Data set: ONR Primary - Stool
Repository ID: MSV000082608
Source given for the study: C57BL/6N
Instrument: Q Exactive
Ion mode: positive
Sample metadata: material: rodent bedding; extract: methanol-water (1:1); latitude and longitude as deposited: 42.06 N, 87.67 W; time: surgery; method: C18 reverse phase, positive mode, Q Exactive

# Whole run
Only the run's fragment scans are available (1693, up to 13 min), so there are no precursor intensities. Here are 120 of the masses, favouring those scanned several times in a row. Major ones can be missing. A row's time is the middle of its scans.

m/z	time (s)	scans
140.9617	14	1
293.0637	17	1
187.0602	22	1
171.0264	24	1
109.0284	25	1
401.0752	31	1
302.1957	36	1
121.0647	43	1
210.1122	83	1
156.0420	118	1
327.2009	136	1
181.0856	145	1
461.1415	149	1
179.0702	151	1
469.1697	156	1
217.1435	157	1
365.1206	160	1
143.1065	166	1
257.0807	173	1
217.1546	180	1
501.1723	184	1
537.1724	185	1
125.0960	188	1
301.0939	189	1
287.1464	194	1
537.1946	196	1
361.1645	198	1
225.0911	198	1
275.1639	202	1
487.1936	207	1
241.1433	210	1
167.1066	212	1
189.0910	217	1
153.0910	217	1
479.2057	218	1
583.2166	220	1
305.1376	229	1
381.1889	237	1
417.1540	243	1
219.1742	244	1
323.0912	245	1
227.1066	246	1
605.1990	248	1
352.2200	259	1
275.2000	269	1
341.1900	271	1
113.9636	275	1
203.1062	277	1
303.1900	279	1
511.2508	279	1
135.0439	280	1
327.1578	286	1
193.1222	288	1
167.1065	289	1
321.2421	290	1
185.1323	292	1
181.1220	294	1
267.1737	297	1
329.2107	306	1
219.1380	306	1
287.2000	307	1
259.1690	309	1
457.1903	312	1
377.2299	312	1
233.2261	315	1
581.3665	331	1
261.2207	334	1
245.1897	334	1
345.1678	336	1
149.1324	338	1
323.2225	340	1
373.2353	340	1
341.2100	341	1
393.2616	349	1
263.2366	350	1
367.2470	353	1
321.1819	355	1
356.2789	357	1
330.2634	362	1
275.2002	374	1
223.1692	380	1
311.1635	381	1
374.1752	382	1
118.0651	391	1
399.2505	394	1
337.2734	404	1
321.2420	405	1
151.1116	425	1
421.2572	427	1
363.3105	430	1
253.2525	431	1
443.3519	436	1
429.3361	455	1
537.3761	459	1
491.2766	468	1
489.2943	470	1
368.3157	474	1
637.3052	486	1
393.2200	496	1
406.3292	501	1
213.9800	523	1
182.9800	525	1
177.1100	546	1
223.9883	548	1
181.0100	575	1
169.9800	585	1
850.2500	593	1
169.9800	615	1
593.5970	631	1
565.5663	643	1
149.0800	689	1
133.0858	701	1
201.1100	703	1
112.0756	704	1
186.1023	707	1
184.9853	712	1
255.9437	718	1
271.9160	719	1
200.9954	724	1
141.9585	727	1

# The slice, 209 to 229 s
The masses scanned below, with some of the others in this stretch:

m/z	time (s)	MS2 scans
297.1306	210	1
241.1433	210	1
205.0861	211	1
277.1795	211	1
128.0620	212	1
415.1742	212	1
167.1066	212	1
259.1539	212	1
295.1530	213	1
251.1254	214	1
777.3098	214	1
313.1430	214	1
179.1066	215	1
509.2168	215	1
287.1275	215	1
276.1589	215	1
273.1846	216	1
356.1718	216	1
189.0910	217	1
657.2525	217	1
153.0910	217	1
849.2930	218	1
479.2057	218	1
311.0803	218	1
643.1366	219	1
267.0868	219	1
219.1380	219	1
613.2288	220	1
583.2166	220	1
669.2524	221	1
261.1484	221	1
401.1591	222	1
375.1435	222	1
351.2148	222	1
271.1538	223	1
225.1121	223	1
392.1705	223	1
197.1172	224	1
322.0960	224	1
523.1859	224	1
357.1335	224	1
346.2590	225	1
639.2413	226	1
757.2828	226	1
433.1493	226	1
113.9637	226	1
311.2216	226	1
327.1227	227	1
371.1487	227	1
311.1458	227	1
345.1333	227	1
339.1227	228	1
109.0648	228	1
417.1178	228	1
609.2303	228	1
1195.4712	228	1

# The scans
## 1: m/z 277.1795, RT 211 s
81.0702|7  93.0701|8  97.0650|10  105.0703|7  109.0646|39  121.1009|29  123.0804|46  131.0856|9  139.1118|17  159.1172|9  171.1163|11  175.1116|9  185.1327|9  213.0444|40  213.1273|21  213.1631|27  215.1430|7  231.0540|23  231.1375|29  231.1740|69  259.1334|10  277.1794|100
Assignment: [M+H]+ of C17H24O3; best candidate, uncertain: 13-Keto-8(14)-Podocarpen-18-oic acid, CC1(C(=O)O)CCCC2(C)C3CCC(=O)C=C3CCC12.
Fragment ions:
- m/z 81.0702 C6H9+
- m/z 93.0701 C7H9+
- m/z 97.0650 C6H9O+
- m/z 105.0703 C8H9+
- m/z 109.0646 C7H9O+
- m/z 121.1009 C9H13+
- m/z 123.0804 C8H11O+
- m/z 131.0856 C10H11+
- m/z 139.1118 C9H15O+
- m/z 159.1172 C12H15+
- m/z 171.1163 C13H15+
- m/z 175.1116 C12H15O+
- m/z 185.1327 C14H17+
- m/z 213.1273 C15H17O+
- m/z 213.1631 C16H21+
- m/z 215.1430 C15H19O+
- m/z 231.1375 C15H19O2+
- m/z 231.1740 C16H23O+
- m/z 277.1794 C17H25O3+ precursor
Candidates for C17H24O3 [M+H]+, with the chance of each:
- 0.56 13-Keto-8(14)-Podocarpen-18-oic acid, CC1(C(=O)O)CCCC2(C)C3CCC(=O)C=C3CCC12
- 0.04 CC1(C(=O)O)CCC2C(CCC3=CC(=O)CCC32C)C1
- 0.03 CC(C)=C1CC(C)(C(=O)O)C23CCCC12CC(=O)CC3
- 0.37 not listed

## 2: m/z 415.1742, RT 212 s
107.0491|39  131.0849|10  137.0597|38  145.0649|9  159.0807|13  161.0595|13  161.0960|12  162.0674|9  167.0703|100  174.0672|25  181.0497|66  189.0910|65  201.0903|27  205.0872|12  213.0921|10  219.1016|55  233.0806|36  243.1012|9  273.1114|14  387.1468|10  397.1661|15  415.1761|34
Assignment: The ion is C23H27O7+.
Fragment ions:
- m/z 107.0491 C7H7O+
- m/z 131.0849 C10H11+
- m/z 137.0597 C8H9O2+
- m/z 145.0649 C10H9O+
- m/z 159.0807 C11H11O+
- m/z 161.0595 C10H9O2+
- m/z 161.0960 C11H13O+
- m/z 167.0703 C9H11O3+
- m/z 174.0672 C11H10O2+•
- m/z 181.0497 C9H9O4+
- m/z 189.0910 C12H13O2+
- m/z 201.0903 C13H13O2+
- m/z 219.1016 C13H15O3+
- m/z 233.0806 C13H13O4+
- m/z 243.1012 C15H15O3+
- m/z 273.1114 C16H17O4+
- m/z 415.1761 C23H27O7+ precursor

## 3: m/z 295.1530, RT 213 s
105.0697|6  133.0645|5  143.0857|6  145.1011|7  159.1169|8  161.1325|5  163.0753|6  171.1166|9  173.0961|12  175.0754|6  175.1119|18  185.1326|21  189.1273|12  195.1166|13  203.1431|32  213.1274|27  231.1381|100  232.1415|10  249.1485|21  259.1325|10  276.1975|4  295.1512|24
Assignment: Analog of 5,8-Dihydroxy-3,5,8-trimethyl-4a,5,6,7,7a,8,9,9a-octahydroazuleno[6,5-b]furan-2(4H)-one (CC1=C2CC3C(CCC3(C)O)C(C)(O)CC2OC1=O); mass difference +27.9949, +CO. Ion C16H23O5+, neutral C16H22O5. Treat the relationship as a lead only.
Fragment ions:
- m/z 105.0697 C8H9+
- m/z 133.0645 C9H9O+
- m/z 143.0857 C11H11+
- m/z 145.1011 C11H13+
- m/z 159.1169 C12H15+
- m/z 161.1325 C12H17+
- m/z 163.0753 C10H11O2+
- m/z 171.1166 C13H15+
- m/z 173.0961 C12H13O+
- m/z 175.0754 C11H11O2+
- m/z 175.1119 C12H15O+
- m/z 185.1326 C14H17+
- m/z 189.1273 C13H17O+
- m/z 195.1166 C15H15+
- m/z 203.1431 C14H19O+
- m/z 213.1274 C15H17O+
- m/z 231.1381 C15H19O2+
- m/z 249.1485 C15H21O3+
- m/z 259.1325 C16H19O3+
- m/z 295.1512 C16H23O5+ precursor

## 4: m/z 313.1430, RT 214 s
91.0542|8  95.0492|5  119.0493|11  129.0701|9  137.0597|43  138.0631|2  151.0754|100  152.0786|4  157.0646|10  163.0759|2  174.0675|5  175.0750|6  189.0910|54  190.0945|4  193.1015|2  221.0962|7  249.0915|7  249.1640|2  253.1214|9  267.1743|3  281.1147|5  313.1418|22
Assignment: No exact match. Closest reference: 1-(4-hydroxy-3-methoxyphenyl)-6-methoxy-2,3-dimethyl-3,4-dihydro-1H-naphthalene-2,7-diol, COc1cc(C2c3cc(O)c(OC)cc3CC(C)C2(C)O)ccc1O ([M+H-H2O]+ 327.1591), shifted by -14.0157 (-CH2). That gives C19H21O4+. The scaffold is a hypothesis.
Fragment ions:
- m/z 91.0542 C7H7+
- m/z 119.0493 C8H7O+
- m/z 129.0701 C10H9+
- m/z 137.0597 C8H9O2+
- m/z 151.0754 C9H11O2+
- m/z 157.0646 C11H9O+
- m/z 175.0750 C11H11O2+
- m/z 189.0910 C12H13O2+
- m/z 313.1418 C19H21O4+ precursor

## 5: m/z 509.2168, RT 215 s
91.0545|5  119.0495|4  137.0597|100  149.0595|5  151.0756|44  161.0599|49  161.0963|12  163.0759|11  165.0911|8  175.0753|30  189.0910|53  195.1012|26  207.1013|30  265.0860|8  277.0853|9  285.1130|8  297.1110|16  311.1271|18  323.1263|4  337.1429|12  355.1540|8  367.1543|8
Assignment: Likely formula C29H32O8 ([M+H]+, ion C29H33O8+).
Fragment ions:
- m/z 91.0545 C7H7+
- m/z 119.0495 C8H7O+
- m/z 137.0597 C8H9O2+
- m/z 149.0595 C9H9O2+
- m/z 151.0756 C9H11O2+
- m/z 161.0599 C10H9O2+
- m/z 161.0963 C11H13O+
- m/z 163.0759 C10H11O2+
- m/z 165.0911 C10H13O2+
- m/z 175.0753 C11H11O2+
- m/z 189.0910 C12H13O2+
- m/z 195.1012 C11H15O3+
- m/z 207.1013 C12H15O3+
- m/z 265.0860 C17H13O3+
- m/z 277.0853 C18H13O3+
- m/z 285.1130 C17H17O4+
- m/z 297.1110 C18H17O4+
- m/z 311.1271 C19H19O4+
- m/z 337.1429 C21H21O4+
- m/z 355.1540 C21H23O5+
- m/z 367.1543 C22H23O5+

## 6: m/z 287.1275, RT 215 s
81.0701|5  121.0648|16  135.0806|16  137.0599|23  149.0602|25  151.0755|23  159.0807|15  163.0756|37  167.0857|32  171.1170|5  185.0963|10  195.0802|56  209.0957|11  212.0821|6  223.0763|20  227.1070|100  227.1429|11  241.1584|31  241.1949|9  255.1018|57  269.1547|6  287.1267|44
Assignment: Likely formula C17H18O4 ([M+H]+, ion C17H19O4+).
Fragment ions:
- m/z 81.0701 C6H9+
- m/z 121.0648 C8H9O+
- m/z 135.0806 C9H11O+
- m/z 137.0599 C8H9O2+
- m/z 149.0602 C9H9O2+
- m/z 151.0755 C9H11O2+
- m/z 159.0807 C11H11O+
- m/z 163.0756 C10H11O2+
- m/z 167.0857 C13H11+
- m/z 171.1170 C13H15+
- m/z 185.0963 C13H13O+
- m/z 195.0802 C14H11O+
- m/z 209.0957 C15H13O+
- m/z 227.1070 C15H15O2+
- m/z 255.1018 C16H15O3+
- m/z 287.1267 C17H19O4+ precursor

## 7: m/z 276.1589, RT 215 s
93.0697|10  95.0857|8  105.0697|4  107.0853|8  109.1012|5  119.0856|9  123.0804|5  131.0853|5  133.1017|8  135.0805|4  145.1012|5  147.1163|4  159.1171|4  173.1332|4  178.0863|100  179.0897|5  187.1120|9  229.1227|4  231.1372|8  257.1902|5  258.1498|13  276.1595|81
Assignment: The ion is C16H22NO3+.
Fragment ions:
- m/z 93.0697 C7H9+
- m/z 95.0857 C7H11+
- m/z 105.0697 C8H9+
- m/z 107.0853 C8H11+
- m/z 109.1012 C8H13+
- m/z 119.0856 C9H11+
- m/z 123.0804 C8H11O+
- m/z 131.0853 C10H11+
- m/z 133.1017 C10H13+
- m/z 145.1012 C11H13+
- m/z 159.1171 C12H15+
- m/z 178.0863 C10H12NO2+
- m/z 187.1120 C13H15O+
- m/z 231.1372 C15H19O2+
- m/z 276.1595 C16H22NO3+ precursor

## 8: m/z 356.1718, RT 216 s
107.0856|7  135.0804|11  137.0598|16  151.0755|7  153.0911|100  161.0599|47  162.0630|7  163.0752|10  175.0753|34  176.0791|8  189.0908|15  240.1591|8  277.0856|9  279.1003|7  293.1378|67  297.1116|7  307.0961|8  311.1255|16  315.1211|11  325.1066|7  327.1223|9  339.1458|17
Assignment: Likely formula C17H22O7 ([M+NH4]+, ion C17H26NO7+).
Fragment ions:
- m/z 107.0856 C8H11+
- m/z 135.0804 C9H11O+
- m/z 137.0598 C8H9O2+
- m/z 151.0755 C9H11O2+
- m/z 153.0911 C9H13O2+
- m/z 161.0599 C10H9O2+
- m/z 163.0752 C10H11O2+
- m/z 175.0753 C11H11O2+
- m/z 189.0908 C12H13O2+
- m/z 240.1591 C13H22NO3+
- m/z 293.1378 C16H21O5+

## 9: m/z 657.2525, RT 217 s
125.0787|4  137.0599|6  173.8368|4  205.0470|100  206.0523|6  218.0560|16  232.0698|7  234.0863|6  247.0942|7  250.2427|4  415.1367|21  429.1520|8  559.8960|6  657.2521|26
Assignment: Likely formula C32H42O13 ([M+Na]+, ion C32H42NaO13+).
Fragment ions:
- m/z 137.0599 C8H9O2+
- m/z 205.0470 C9H10NaO4+
- m/z 247.0942 C12H16NaO4+
- m/z 415.1367 C20H24NaO8+
- m/z 429.1520 C21H26NaO8+
- m/z 657.2521 C32H42NaO13+ precursor
Candidates for C32H42O13 [M+Na]+, with the chance of each:
- 0.13 COc1cc(C(O)C(CO)Oc2c(OC)cc(C(O)C(CO)Oc3c(OC)cc(CCCO)cc3OC)cc2OC)ccc1O (in silico)
- 0.87 not listed

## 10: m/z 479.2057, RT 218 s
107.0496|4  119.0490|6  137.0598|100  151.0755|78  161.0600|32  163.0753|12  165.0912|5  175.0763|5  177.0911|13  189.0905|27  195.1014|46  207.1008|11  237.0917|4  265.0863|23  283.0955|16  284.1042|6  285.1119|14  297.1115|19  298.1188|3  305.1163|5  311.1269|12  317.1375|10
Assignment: Best ion formula, uncertain: C28H31O7+.
Fragment ions:
- m/z 119.0490 C8H7O+
- m/z 137.0598 C8H9O2+
- m/z 151.0755 C9H11O2+
- m/z 161.0600 C10H9O2+
- m/z 163.0753 C10H11O2+
- m/z 165.0912 C10H13O2+
- m/z 175.0763 C11H11O2+
- m/z 177.0911 C11H13O2+
- m/z 189.0905 C12H13O2+
- m/z 195.1014 C11H15O3+
- m/z 207.1008 C12H15O3+
- m/z 237.0917 C16H13O2+
- m/z 265.0863 C17H13O3+
- m/z 283.0955 C17H15O4+
- m/z 285.1119 C17H17O4+
- m/z 297.1115 C18H17O4+
- m/z 305.1163 C20H17O3+
- m/z 311.1269 C19H19O4+
- m/z 317.1375 C18H21O5+

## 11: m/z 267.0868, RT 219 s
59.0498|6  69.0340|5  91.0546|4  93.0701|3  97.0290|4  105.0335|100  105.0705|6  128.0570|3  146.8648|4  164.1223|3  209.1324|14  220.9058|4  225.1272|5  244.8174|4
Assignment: The ion is C13H15O6+.
Fragment ions:
- m/z 59.0498 C3H7O+
- m/z 69.0340 C4H5O+
- m/z 91.0546 C7H7+
- m/z 97.0290 C5H5O2+
- m/z 105.0335 C7H5O+
- m/z 105.0705 C8H9+

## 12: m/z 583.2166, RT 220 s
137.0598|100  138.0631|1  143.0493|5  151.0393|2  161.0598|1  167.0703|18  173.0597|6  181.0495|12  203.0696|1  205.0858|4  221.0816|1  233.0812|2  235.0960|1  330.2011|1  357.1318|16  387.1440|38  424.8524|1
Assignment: The ion is C31H35O11+. Class: Furanoid lignans.
Fragment ions:
- m/z 137.0598 C8H9O2+
- m/z 143.0493 C10H7O+
- m/z 167.0703 C9H11O3+
- m/z 173.0597 C11H9O2+
- m/z 181.0495 C9H9O4+
- m/z 205.0858 C12H13O3+
- m/z 357.1318 C20H21O6+
- m/z 387.1440 C21H23O7+

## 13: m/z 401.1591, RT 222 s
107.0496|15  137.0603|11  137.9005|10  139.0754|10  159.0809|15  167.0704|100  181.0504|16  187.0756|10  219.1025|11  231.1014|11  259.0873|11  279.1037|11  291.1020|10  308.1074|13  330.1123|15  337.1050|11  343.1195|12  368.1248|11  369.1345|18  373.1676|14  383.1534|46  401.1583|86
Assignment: The ion is C22H25O7+.
Fragment ions:
- m/z 107.0496 C7H7O+
- m/z 137.0603 C8H9O2+
- m/z 139.0754 C8H11O2+
- m/z 159.0809 C11H11O+
- m/z 167.0704 C9H11O3+
- m/z 181.0504 C9H9O4+
- m/z 187.0756 C12H11O2+
- m/z 219.1025 C13H15O3+
- m/z 231.1014 C14H15O3+
- m/z 291.1020 C19H15O3+
- m/z 368.1248 C21H20O6+•
- m/z 369.1345 C21H21O6+
- m/z 401.1583 C22H25O7+ precursor

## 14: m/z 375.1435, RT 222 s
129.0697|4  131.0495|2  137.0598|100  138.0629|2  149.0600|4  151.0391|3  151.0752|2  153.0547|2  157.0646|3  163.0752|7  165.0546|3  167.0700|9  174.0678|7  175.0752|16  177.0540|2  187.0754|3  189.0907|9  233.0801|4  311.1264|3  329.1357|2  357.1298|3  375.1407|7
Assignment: Level 3: C20H22O7 | [M+H]+ | Nortrachelogenin or isomer | COc1cc(CC2COC(=O)C2(O)Cc2ccc(O)c(OC)c2)ccc1O. (Furanoid lignans).
Fragment ions:
- m/z 129.0697 C10H9+
- m/z 131.0495 C9H7O+
- m/z 137.0598 C8H9O2+
- m/z 149.0600 C9H9O2+
- m/z 157.0646 C11H9O+
- m/z 163.0752 C10H11O2+
- m/z 175.0752 C11H11O2+
- m/z 187.0754 C12H11O2+
- m/z 189.0907 C12H13O2+
- m/z 233.0801 C13H13O4+
- m/z 375.1407 C20H23O7+ precursor

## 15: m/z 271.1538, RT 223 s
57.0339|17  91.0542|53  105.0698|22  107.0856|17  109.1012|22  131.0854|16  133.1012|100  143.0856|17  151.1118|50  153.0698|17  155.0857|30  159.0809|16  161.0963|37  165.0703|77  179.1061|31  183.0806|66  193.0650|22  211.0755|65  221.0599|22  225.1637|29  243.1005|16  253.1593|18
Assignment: The ion is C14H23O5+.
Fragment ions:
- m/z 57.0339 C3H5O+
- m/z 91.0542 C7H7+
- m/z 105.0698 C8H9+
- m/z 107.0856 C8H11+
- m/z 109.1012 C8H13+
- m/z 131.0854 C10H11+
- m/z 133.1012 C10H13+
- m/z 143.0856 C11H11+
- m/z 151.1118 C10H15O+
- m/z 153.0698 C12H9+
- m/z 155.0857 C12H11+
- m/z 159.0809 C11H11O+
- m/z 161.0963 C11H13O+
- m/z 179.1061 C11H15O2+
- m/z 183.0806 C13H11O+

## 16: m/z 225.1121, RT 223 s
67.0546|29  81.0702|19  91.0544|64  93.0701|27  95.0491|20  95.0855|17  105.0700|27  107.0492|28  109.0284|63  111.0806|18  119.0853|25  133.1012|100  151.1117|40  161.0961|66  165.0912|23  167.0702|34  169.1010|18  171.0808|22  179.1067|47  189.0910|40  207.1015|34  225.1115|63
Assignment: The ion is C12H17O4+.
Fragment ions:
- m/z 67.0546 C5H7+
- m/z 81.0702 C6H9+
- m/z 91.0544 C7H7+
- m/z 93.0701 C7H9+
- m/z 95.0491 C6H7O+
- m/z 95.0855 C7H11+
- m/z 105.0700 C8H9+
- m/z 107.0492 C7H7O+
- m/z 109.0284 C6H5O2+
- m/z 111.0806 C7H11O+
- m/z 119.0853 C9H11+
- m/z 133.1012 C10H13+
- m/z 151.1117 C10H15O+
- m/z 161.0961 C11H13O+
- m/z 165.0912 C10H13O2+
- m/z 167.0702 C9H11O3+
- m/z 171.0808 C12H11O+
- m/z 179.1067 C11H15O2+
- m/z 189.0910 C12H13O2+
- m/z 207.1015 C12H15O3+
- m/z 225.1115 C12H17O4+ precursor

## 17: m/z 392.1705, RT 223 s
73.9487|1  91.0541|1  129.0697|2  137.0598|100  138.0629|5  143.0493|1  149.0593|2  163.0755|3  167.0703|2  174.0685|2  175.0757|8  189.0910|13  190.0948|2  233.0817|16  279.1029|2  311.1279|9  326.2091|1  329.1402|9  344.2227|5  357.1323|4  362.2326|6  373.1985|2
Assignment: Elutes with scan 14, and the two masses fit one molecule, C20H22O7, as [M+H]+ there and [M+NH4]+ here. Tentative: Nortrachelogenin (C20H22O7, [M+NH4]+), COc1cc(CC2COC(=O)C2(O)Cc2ccc(O)c(OC)c2)ccc1O, or a close isomer. (Lignans, neolignans and related compounds > Furanoid lignans).
Fragment ions:
- m/z 129.0697 C10H9+
- m/z 137.0598 C8H9O2+
- m/z 143.0493 C10H7O+
- m/z 149.0593 C9H9O2+
- m/z 163.0755 C10H11O2+
- m/z 175.0757 C11H11O2+
- m/z 189.0910 C12H13O2+
- m/z 233.0817 C13H13O4+
- m/z 311.1279 C19H19O4+
- m/z 357.1323 C20H21O6+

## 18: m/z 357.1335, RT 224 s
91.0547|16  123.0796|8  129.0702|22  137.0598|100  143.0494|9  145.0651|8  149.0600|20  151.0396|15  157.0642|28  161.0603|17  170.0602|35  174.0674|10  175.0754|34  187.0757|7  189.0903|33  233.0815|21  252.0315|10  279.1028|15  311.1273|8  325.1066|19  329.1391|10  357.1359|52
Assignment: Comes out with scan 14, and the two masses fit one molecule, C20H22O7, as [M+H]+ there and [M+H-H2O]+ here. Without that clue: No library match. Formula candidates: C18H23ClN2NaO2+, score 0.11. Mass differences fit CH4O to 325.1066. Low-mass fragments fit 137.0598 C8H9O2+, 129.0702 C10H9+, 91.0547 C7H7+. Possible markers: 91.0547 (benzyl or tropylium).

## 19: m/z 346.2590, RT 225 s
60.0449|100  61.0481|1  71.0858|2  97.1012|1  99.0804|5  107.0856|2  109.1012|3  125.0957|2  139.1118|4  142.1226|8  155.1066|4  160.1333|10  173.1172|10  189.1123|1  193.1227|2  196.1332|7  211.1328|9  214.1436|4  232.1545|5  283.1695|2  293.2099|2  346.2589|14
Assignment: Best ion formula, uncertain: C18H36NO5+. This scan alone may not settle the call.
Fragment ions:
- m/z 60.0449 C2H6NO+
- m/z 99.0804 C6H11O+
- m/z 142.1226 C8H16NO+
- m/z 160.1333 C8H18NO2+
- m/z 173.1172 C9H17O3+
- m/z 232.1545 C11H22NO4+
- m/z 346.2589 C18H36NO5+ precursor

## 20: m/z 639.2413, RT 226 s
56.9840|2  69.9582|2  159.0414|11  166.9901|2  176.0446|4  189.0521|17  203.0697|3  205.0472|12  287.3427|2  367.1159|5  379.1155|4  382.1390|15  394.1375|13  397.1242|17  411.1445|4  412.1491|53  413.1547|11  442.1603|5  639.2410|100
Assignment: Likely formula C32H40O12 ([M+Na]+, ion C32H40NaO12+). Class: 2-arylbenzofuran flavonoids.
Fragment ions:
- m/z 159.0414 C8H8NaO2+
- m/z 189.0521 C9H10NaO3+
- m/z 203.0697 C12H11O3+
- m/z 205.0472 C9H10NaO4+
- m/z 367.1159 C19H20NaO6+
- m/z 379.1155 C20H20NaO6+
- m/z 382.1390 C20H23NaO6+•
- m/z 394.1375 C21H23NaO6+•
- m/z 397.1242 C20H22NaO7+
- m/z 411.1445 C23H23O7+
- m/z 412.1491 C21H25NaO7+•
- m/z 639.2410 C32H40NaO12+ precursor
Candidates for C32H40O12 [M+Na]+, with the chance of each:
- 0.17 COc1cc(C(O)C(CO)Oc2c(OC)cc(C3Oc4c(OC)cc(CCCO)cc4C3CO)cc2OC)cc(OC)c1O (in silico)
- 0.83 not listed

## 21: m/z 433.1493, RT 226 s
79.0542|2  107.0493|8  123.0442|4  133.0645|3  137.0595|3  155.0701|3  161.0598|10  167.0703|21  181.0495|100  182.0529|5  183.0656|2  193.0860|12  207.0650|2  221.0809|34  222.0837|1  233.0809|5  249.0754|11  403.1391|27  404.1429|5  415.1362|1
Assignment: Likely formula C22H24O9 ([M+H]+, ion C22H25O9+).
Fragment ions:
- m/z 107.0493 C7H7O+
- m/z 161.0598 C10H9O2+
- m/z 167.0703 C9H11O3+
- m/z 181.0495 C9H9O4+
- m/z 193.0860 C11H13O3+
- m/z 221.0809 C12H13O4+
- m/z 233.0809 C13H13O4+
- m/z 249.0754 C13H13O5+
- m/z 403.1391 C21H23O8+
Candidates for C22H24O9 [M+H]+, with the chance of each:
- 0.18 C=C(C(=O)c1cc(OC)c(O)c(OC)c1)C(CO)C(=O)c1cc(OC)c(O)c(OC)c1
- 0.09 COc1cc(C2OC(=O)C3C(c4cc(OC)c(O)c(OC)c4)OCC23)cc(OC)c1O (in silico)
- 0.73 not listed

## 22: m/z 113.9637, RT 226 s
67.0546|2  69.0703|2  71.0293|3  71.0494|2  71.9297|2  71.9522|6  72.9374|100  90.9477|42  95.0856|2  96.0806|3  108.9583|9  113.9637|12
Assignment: Likely iron adduct ion: FeC2H4NO+.

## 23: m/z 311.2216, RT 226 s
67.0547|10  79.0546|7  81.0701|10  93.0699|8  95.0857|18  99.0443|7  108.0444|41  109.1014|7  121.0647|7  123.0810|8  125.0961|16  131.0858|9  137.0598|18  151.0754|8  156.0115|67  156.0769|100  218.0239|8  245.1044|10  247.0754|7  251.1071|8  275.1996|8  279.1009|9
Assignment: Best ion formula, uncertain: C18H31O4+.

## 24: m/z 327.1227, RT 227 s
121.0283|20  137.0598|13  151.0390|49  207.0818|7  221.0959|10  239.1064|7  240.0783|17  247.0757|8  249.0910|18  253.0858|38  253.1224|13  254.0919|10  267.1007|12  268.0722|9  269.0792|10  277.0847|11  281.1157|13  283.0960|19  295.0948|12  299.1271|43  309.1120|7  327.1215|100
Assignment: The ion is C19H19O5+.
Fragment ions:
- m/z 121.0283 C7H5O2+
- m/z 137.0598 C8H9O2+
- m/z 151.0390 C8H7O3+
- m/z 221.0959 C16H13O+
- m/z 239.1064 C16H15O2+
- m/z 240.0783 C15H12O3+•
- m/z 247.0757 C17H11O2+
- m/z 249.0910 C17H13O2+
- m/z 253.0858 C16H13O3+
- m/z 253.1224 C17H17O2+
- m/z 267.1007 C17H15O3+
- m/z 268.0722 C16H12O4+•
- m/z 283.0960 C17H15O4+
- m/z 299.1271 C18H19O4+
- m/z 309.1120 C19H17O4+
- m/z 327.1215 C19H19O5+ precursor

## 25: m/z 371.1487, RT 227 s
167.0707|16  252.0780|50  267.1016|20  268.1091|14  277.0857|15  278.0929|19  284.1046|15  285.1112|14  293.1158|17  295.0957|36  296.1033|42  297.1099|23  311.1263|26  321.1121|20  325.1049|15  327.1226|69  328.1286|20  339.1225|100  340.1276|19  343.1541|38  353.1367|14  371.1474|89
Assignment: The ion is C21H23O6+.
Fragment ions:
- m/z 167.0707 C9H11O3+
- m/z 252.0780 C16H12O3+•
- m/z 267.1016 C17H15O3+
- m/z 268.1091 C17H16O3+•
- m/z 277.0857 C18H13O3+
- m/z 278.0929 C18H14O3+•
- m/z 284.1046 C17H16O4+•
- m/z 285.1112 C17H17O4+
- m/z 295.0957 C18H15O4+
- m/z 296.1033 C18H16O4+•
- m/z 321.1121 C20H17O4+
- m/z 327.1226 C19H19O5+
- m/z 339.1225 C20H19O5+
- m/z 343.1541 C20H23O5+
- m/z 371.1474 C21H23O6+ precursor

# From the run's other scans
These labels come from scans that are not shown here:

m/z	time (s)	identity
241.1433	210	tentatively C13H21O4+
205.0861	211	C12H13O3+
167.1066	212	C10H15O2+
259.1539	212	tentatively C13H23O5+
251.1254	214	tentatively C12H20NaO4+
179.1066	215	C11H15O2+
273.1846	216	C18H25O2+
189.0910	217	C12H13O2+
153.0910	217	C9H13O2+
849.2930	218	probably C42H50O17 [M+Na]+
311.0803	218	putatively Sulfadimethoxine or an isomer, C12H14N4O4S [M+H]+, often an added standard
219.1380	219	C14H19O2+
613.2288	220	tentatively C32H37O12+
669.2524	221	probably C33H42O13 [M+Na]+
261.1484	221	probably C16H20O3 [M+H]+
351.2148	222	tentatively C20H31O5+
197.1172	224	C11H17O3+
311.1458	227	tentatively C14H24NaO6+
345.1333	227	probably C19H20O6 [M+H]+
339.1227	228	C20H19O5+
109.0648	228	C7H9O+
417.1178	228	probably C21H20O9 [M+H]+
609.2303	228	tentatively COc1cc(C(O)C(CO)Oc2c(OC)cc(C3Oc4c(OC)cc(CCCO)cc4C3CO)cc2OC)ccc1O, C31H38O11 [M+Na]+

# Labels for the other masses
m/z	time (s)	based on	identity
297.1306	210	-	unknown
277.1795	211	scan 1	tentatively 13-Keto-8(14)-Podocarpen-18-oic acid, C17H24O3 [M+H]+
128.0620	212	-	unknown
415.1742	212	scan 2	C23H27O7+
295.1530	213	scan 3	C16H23O5+
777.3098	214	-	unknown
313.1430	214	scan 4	C19H21O4+
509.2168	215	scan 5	probably C29H32O8 [M+H]+
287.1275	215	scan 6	probably C17H18O4 [M+H]+
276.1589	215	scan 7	C16H22NO3+
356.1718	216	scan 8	probably C17H22O7 [M+NH4]+
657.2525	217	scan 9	probably C32H42O13 [M+Na]+
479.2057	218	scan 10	tentatively C28H31O7+
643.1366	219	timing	probably [2M+Na]+ of the molecule that gives 311.0803 (putatively Sulfadimethoxine or an isomer), often an added standard
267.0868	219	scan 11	C13H15O6+
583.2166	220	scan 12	C31H35O11+
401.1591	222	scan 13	C22H25O7+
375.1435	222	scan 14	tentatively Nortrachelogenin or an isomer, C20H22O7 [M+H]+
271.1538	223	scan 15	C14H23O5+
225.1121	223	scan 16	C12H17O4+
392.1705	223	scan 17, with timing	probably [M+NH4]+ of the molecule that gives 375.1435 (tentatively Nortrachelogenin or an isomer)
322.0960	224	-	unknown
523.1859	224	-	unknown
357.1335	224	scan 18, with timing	probably [M+H-H2O]+ of the molecule that gives 375.1435 (tentatively Nortrachelogenin or an isomer)
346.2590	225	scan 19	tentatively C18H36NO5+
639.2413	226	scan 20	probably C32H40O12 [M+Na]+
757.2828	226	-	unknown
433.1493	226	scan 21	probably C22H24O9 [M+H]+
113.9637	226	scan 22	probably an iron adduct ion
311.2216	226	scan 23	tentatively C18H31O4+
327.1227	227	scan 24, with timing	probably [M+H-H2O]+ of the molecule that gives 345.1333 (C19H20O6)
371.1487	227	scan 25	C21H23O6+
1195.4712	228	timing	probably [2M+Na]+ of the molecule that gives 609.2303 (C31H38O11)

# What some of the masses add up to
- At 218 s, 2 masses probably come from one molecule, putatively Sulfadimethoxine or an isomer (C12H14N4O4S), often an added standard: 311.0803 [M+H]+ and 643.1366 [2M+Na]+.
- At 222 s, 3 masses probably come from one molecule, tentatively Nortrachelogenin or an isomer (C20H22O7): 375.1435 [M+H]+, 392.1705 [M+NH4]+ and 357.1335 [M+H-H2O]+.
- At 227 s, 2 masses probably come from one molecule, C19H20O6: 345.1333 [M+H]+ and 327.1227 [M+H-H2O]+.
- At 228 s, 2 masses probably come from one molecule, tentatively COc1cc(C(O)C(CO)Oc2c(OC)cc(C3Oc4c(OC)cc(CCCO)cc4C3CO)cc2OC)ccc1O (C31H38O11): 609.2303 [M+Na]+ and 1195.4712 [2M+Na]+.